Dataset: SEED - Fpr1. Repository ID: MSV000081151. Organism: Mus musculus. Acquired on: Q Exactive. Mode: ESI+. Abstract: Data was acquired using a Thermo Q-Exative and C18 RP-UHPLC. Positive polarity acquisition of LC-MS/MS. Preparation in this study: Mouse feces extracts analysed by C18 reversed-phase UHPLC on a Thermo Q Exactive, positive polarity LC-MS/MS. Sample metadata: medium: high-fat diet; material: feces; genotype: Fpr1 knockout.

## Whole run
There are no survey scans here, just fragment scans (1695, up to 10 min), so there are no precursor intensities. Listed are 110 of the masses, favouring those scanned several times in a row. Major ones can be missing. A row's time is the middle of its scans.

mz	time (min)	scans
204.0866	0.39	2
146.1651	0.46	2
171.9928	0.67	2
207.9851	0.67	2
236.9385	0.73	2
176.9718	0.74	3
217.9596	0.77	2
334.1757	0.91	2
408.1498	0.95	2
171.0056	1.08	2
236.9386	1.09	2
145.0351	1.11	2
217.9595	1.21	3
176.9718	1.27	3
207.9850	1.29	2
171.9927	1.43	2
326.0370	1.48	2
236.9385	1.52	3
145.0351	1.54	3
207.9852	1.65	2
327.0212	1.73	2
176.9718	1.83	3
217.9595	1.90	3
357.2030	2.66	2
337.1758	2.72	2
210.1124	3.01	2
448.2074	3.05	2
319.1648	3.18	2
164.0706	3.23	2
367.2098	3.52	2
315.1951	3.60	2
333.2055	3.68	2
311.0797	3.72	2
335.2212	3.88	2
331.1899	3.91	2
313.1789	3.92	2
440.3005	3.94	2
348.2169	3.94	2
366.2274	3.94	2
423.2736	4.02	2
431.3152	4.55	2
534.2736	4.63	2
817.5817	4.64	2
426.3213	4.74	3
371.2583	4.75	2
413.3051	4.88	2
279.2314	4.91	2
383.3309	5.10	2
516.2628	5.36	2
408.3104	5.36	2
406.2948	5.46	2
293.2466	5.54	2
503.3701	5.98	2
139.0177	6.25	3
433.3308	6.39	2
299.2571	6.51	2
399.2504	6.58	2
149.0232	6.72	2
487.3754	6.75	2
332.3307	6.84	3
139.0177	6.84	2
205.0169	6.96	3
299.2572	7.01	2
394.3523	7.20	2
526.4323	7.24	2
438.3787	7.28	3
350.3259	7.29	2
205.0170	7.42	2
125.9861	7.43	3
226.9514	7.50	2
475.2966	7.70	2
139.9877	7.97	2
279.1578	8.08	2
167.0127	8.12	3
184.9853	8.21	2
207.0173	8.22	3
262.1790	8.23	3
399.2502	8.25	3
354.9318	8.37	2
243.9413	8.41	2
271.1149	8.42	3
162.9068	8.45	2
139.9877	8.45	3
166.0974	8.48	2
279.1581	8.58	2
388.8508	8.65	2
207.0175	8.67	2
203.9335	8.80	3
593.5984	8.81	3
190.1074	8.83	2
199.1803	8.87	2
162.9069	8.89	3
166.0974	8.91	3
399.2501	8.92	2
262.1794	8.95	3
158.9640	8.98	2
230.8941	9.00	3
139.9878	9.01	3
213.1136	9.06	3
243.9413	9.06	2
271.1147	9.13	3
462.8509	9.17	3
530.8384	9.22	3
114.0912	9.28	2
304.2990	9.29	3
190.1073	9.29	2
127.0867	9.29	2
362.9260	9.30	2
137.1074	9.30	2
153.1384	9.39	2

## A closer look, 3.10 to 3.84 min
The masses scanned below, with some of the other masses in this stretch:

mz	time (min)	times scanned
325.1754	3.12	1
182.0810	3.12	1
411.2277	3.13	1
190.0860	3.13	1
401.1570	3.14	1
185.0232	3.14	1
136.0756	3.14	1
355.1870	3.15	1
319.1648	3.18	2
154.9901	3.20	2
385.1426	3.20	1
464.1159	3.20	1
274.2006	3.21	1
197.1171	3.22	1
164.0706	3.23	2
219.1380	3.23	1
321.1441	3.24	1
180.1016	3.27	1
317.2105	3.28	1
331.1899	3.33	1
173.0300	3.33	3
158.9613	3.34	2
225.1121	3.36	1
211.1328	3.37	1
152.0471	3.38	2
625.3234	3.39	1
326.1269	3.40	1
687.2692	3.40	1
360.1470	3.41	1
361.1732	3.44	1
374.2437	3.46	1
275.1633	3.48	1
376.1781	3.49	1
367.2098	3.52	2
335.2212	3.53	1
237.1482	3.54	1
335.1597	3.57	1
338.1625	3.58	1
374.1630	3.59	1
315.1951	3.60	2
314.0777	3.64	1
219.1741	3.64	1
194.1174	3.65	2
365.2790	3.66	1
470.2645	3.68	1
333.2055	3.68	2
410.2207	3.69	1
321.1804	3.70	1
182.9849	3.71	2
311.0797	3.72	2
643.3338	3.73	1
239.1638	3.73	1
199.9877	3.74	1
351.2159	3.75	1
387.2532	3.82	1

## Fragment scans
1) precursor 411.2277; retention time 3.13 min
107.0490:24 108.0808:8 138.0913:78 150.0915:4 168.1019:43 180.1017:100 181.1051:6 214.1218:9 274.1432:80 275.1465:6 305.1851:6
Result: Likely formula C24H30N2O4 ([M+H]+, ion C24H31N2O4+). Confidence 0.88.
Peak assignments:
  107.0490 C7H7O+
  108.0808 C7H10N+
  138.0913 C8H12NO+
  168.1019 C9H14NO2+
  180.1017 C10H14NO2+
  214.1218 C14H16NO+
  274.1432 C16H20NO3+
  305.1851 C17H25N2O3+

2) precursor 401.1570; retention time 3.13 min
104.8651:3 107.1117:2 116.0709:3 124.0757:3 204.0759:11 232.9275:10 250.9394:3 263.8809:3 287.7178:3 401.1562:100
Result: Fragments with one fitting formula: 124.0757 C7H10NO+, 116.0709 C5H10NO2+.

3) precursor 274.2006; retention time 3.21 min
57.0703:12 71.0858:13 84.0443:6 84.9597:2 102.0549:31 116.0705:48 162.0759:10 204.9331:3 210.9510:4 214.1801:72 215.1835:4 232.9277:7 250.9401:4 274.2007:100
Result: Likely formula C14H27NO4 ([M+H]+, ion C14H28NO4+). Confidence 0.88.
Peak assignments:
  57.0703 C4H9+
  71.0858 C5H11+
  84.0443 C4H6NO+
  102.0549 C4H8NO2+
  116.0705 C5H10NO2+
  162.0759 C6H12NO4+
  214.1801 C12H24NO2+ loss of C2H4O2
  274.2007 C14H28NO4+ precursor

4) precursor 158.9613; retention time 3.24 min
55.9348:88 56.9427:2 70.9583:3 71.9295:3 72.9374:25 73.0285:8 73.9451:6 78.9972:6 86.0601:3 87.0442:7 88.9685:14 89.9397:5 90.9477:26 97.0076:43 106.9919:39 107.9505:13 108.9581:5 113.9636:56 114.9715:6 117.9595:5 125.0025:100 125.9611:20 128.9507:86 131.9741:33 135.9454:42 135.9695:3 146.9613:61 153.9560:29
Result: Likely inorganic or metal-containing ion. Confidence 0.80.

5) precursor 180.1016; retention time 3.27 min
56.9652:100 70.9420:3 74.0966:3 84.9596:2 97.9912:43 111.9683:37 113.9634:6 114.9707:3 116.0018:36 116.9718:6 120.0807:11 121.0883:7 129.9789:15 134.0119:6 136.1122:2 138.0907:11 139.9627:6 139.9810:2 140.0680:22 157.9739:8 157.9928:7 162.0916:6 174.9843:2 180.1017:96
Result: The ion is C10H14NO2+. This scan alone may not settle the call. Some main peaks are unassigned, so the spectrum may be mixed.

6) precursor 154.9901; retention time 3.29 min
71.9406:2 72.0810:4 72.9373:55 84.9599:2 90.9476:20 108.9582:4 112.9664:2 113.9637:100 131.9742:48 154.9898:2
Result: Likely inorganic or metal-containing ion. Confidence 0.80.

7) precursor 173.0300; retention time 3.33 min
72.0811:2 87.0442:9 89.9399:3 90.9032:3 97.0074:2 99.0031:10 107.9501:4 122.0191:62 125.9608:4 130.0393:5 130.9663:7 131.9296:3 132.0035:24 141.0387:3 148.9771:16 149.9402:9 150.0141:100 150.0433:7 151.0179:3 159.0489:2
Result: Likely inorganic or metal-containing ion. This scan alone may not settle the call. Confidence 0.78.

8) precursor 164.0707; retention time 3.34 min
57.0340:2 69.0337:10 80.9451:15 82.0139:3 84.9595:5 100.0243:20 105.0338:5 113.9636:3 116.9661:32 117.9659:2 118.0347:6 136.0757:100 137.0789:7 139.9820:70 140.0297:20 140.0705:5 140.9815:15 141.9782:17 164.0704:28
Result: The ion is C9H10NO2+. Another ion of the same compound would help confirm this. Some main peaks are unassigned, so the spectrum may be mixed.

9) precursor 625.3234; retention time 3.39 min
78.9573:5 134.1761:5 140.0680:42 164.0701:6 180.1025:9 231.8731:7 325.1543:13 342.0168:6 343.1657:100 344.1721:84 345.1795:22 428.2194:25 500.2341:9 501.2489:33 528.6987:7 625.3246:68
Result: Tentative composition C33H45N4O8+. The call may need more than this one scan. Confidence 0.57.
Peak assignments:
  164.0701 C9H10NO2+
  180.1025 C10H14NO2+
  325.1543 C19H21N2O3+
  343.1657 C19H23N2O4+
  344.1721 C19H24N2O4+•
  345.1795 C19H25N2O4+
  501.2489 C28H37O8+
  625.3246 C33H45N4O8+ precursor

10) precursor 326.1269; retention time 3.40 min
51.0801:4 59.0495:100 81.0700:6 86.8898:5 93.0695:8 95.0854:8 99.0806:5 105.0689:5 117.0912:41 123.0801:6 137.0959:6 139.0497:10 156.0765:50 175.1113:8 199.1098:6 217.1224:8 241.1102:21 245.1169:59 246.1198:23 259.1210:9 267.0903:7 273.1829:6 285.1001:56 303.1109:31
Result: Fragments with one fitting formula: 156.0765 C6H10N3O2+, 139.0497 C6H7N2O2+, 137.0959 C9H13O+, 123.0801 C8H11O+, 117.0912 C6H13O2+, 99.0806 C6H11O+, 95.0854 C7H11+, 93.0695 C7H9+, 81.0700 C6H9+, 59.0495 C3H7O+.

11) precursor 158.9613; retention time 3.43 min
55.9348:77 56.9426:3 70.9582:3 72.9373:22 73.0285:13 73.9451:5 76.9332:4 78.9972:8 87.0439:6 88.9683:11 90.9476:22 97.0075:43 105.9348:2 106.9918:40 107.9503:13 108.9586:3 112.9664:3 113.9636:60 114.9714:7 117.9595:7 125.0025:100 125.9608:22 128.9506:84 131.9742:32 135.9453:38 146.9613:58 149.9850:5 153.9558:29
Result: Likely salt cluster ion. Confidence 0.80.

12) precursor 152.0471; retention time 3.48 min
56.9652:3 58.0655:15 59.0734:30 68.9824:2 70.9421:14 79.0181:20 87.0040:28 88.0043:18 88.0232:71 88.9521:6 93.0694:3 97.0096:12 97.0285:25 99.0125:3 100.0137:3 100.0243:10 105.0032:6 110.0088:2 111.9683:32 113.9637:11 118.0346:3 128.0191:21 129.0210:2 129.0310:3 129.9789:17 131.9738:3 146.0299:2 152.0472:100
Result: The ion is C6H11KNO+. Another ion of the same compound would help confirm this. Some main peaks are unassigned, so the spectrum may be mixed.

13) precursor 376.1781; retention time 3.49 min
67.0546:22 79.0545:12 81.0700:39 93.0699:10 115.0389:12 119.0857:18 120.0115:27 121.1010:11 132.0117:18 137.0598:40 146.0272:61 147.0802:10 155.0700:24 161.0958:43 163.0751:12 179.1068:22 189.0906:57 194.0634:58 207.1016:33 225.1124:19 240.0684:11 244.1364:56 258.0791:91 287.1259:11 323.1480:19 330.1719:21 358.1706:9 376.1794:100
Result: Likely formula C17H29NO6S ([M+H]+, ion C17H30NO6S+). Confidence 0.73.
Peak assignments:
  67.0546 C5H7+
  79.0545 C6H7+
  81.0700 C6H9+
  93.0699 C7H9+
  115.0389 C5H7O3+
  119.0857 C9H11+
  120.0115 C3H6NO2S+
  121.1010 C9H13+
  132.0117 C4H6NO2S+
  137.0598 C8H9O2+
  146.0272 C5H8NO2S+
  147.0802 C10H11O+
  155.0700 C8H11O3+
  161.0958 C11H13O+
  163.0751 C10H11O2+
  179.1068 C11H15O2+
  189.0906 C12H13O2+
  194.0634 C10H12NOS+
  207.1016 C12H15O3+
  225.1124 C12H17O4+
  244.1364 C12H22NO2S+
  258.0791 C11H16NO4S+
  330.1719 C16H28NO4S+ loss of CH2O2
  376.1794 C17H30NO6S+ precursor

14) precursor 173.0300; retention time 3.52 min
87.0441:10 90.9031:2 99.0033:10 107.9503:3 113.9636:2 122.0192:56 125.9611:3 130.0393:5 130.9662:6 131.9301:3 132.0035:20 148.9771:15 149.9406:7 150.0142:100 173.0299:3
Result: Likely inorganic or metal-containing ion. This scan alone may not settle the call. Confidence 0.78.

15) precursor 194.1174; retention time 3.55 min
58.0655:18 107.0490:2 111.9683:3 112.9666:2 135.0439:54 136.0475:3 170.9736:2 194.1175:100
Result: [M]+ of C11H16NO2; best candidate, uncertain: (4-carboxyphenyl)methyl-trimethylazanium, C[N+](C)(C)Cc1ccc(C(=O)O)cc1. Confidence 0.58.
Peak assignments:
  58.0655 C3H8N+
  135.0439 C8H7O2+ loss of C3H9N
  194.1175 C11H16NO2+ precursor
Possible structures for C11H16NO2 [M]+ (probability):
  58% (4-carboxyphenyl)methyl-trimethylazanium, C[N+](C)(C)Cc1ccc(C(=O)O)cc1
  6% (3-carboxyphenyl)methyl-trimethylazanium, C[N+](C)(C)Cc1cccc(C(=O)O)c1
  36% none of these

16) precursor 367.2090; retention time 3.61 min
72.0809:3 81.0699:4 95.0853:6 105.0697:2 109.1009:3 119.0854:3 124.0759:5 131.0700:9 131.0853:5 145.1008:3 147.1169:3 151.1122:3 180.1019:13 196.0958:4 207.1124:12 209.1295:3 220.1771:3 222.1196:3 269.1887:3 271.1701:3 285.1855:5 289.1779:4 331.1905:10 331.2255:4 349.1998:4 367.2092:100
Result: Tentative composition C18H32NaO6+. This scan alone may not settle the call.

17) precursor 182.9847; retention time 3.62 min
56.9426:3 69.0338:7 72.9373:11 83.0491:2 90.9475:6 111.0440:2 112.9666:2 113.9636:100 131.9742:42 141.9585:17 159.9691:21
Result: Likely inorganic or metal-containing ion. Confidence 0.80.

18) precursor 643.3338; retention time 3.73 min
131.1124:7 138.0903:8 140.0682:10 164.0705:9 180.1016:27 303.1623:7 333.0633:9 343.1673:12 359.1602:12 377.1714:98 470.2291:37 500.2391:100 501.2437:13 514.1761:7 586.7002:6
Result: Tentative composition C33H47N4O9+. Another ion of the same compound would help confirm this. Confidence 0.75.
Peak assignments:
  164.0705 C9H10NO2+
  180.1016 C10H14NO2+
  343.1673 C22H21N3O+•
  359.1602 C19H23N2O5+
  377.1714 C19H25N2O6+
  470.2291 C25H32N3O6+
  500.2391 C26H34N3O7+

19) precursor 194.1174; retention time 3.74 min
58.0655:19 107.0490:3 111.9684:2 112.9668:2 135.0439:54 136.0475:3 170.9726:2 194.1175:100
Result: [M]+ of C11H16NO2; best candidate, uncertain: (4-carboxyphenyl)methyl-trimethylazanium, C[N+](C)(C)Cc1ccc(C(=O)O)cc1. Confidence 0.58.
Peak assignments:
  58.0655 C3H8N+
  107.0490 C7H7O+ loss of C4H9NO
  135.0439 C8H7O2+ loss of C3H9N
  194.1175 C11H16NO2+ precursor
Possible structures for C11H16NO2 [M]+ (probability):
  58% (4-carboxyphenyl)methyl-trimethylazanium, C[N+](C)(C)Cc1ccc(C(=O)O)cc1
  6% (3-carboxyphenyl)methyl-trimethylazanium, C[N+](C)(C)Cc1cccc(C(=O)O)c1
  36% none of these

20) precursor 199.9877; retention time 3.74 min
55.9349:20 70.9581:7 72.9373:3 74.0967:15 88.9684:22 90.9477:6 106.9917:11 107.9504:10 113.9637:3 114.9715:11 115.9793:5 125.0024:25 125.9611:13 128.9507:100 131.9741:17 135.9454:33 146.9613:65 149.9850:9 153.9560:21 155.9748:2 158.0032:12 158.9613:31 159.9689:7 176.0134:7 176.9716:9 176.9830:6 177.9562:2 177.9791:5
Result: Likely inorganic or metal-containing ion. Confidence 0.80.

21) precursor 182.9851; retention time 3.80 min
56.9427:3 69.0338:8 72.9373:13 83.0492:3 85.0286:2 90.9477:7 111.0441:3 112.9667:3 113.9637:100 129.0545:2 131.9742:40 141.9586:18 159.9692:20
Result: Likely inorganic or metal-containing ion. Confidence 0.80.

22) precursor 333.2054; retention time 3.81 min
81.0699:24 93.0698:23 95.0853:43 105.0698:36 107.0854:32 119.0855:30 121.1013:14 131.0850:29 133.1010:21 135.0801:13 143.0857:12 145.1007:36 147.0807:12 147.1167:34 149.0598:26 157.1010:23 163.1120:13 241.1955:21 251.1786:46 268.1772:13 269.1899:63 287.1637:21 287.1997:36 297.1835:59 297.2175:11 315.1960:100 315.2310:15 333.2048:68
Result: Likely formula C20H28O4 ([M+H]+, ion C20H29O4+). Confidence 0.72.
Peak assignments:
  81.0699 C6H9+
  93.0698 C7H9+
  95.0853 C7H11+
  105.0698 C8H9+
  107.0854 C8H11+
  119.0855 C9H11+
  121.1013 C9H13+
  131.0850 C10H11+
  133.1010 C10H13+
  135.0801 C9H11O+
  143.0857 C11H11+
  145.1007 C11H13+
  147.0807 C10H11O+
  147.1167 C11H15+
  149.0598 C9H9O2+
  157.1010 C12H13+
  163.1120 C11H15O+
  241.1955 C18H25+ loss of C2H4O4
  251.1786 C19H23+
  269.1899 C19H25O+ loss of CH2O2 + H2O
  287.1637 C18H23O3+ loss of C2H6O
  287.1997 C19H27O2+ loss of CH2O2
  315.1960 C20H27O3+ loss of H2O
  333.2048 C20H29O4+ precursor

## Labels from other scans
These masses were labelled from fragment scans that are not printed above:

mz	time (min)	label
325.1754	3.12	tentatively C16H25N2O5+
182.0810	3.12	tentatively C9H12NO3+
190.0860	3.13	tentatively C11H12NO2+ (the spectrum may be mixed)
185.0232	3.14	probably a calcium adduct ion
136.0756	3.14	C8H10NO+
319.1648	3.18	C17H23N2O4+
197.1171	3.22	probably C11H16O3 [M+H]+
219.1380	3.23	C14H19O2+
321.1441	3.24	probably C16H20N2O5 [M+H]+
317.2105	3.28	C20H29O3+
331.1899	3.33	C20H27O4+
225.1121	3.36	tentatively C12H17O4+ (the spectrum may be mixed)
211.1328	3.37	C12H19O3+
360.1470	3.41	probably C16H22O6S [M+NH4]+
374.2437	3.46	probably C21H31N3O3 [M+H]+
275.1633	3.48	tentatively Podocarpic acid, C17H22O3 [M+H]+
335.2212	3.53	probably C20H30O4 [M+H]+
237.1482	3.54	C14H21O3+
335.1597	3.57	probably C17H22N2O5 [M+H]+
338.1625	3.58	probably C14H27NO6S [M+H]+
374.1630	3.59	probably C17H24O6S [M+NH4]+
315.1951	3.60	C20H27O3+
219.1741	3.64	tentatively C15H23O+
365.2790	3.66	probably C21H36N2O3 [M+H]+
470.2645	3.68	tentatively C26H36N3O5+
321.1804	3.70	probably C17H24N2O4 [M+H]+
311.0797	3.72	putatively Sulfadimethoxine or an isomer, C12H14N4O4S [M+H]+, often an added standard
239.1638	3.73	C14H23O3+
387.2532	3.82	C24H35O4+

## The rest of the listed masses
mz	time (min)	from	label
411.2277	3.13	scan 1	probably C24H30N2O4 [M+H]+
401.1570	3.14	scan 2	not assigned
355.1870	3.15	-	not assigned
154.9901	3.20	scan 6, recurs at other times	probably an inorganic or metal-containing ion (perhaps background, or a peak's tail)
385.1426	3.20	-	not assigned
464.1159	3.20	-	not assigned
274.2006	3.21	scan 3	probably C14H27NO4 [M+H]+
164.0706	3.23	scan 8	probably C9H10NO2+ (the spectrum may be mixed)
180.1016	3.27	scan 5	probably C10H14NO2+ (the spectrum may be mixed)
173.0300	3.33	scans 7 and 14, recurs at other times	probably an inorganic or metal-containing ion (perhaps background, or a peak's tail)
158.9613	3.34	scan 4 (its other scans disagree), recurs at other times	probably an inorganic or metal-containing ion (perhaps background, or a peak's tail)
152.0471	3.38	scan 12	probably C6H11KNO+ (the spectrum may be mixed)
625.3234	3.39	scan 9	tentatively C33H45N4O8+
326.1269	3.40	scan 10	not assigned
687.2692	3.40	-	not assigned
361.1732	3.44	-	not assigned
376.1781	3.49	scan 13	probably C17H29NO6S [M+H]+
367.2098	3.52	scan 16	tentatively C18H32NaO6+
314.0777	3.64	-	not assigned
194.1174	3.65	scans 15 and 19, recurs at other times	tentatively (4-carboxyphenyl)methyl-trimethylazanium, C11H16NO2 [M]+, usually a lab contaminant (perhaps background, or a peak's tail)
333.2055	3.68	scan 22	probably C20H28O4 [M+H]+
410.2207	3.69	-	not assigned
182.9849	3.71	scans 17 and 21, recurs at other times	probably an inorganic or metal-containing ion (perhaps background, or a peak's tail)
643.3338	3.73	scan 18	tentatively C33H47N4O9+
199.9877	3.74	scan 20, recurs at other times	probably an inorganic or metal-containing ion (perhaps background, or a peak's tail)
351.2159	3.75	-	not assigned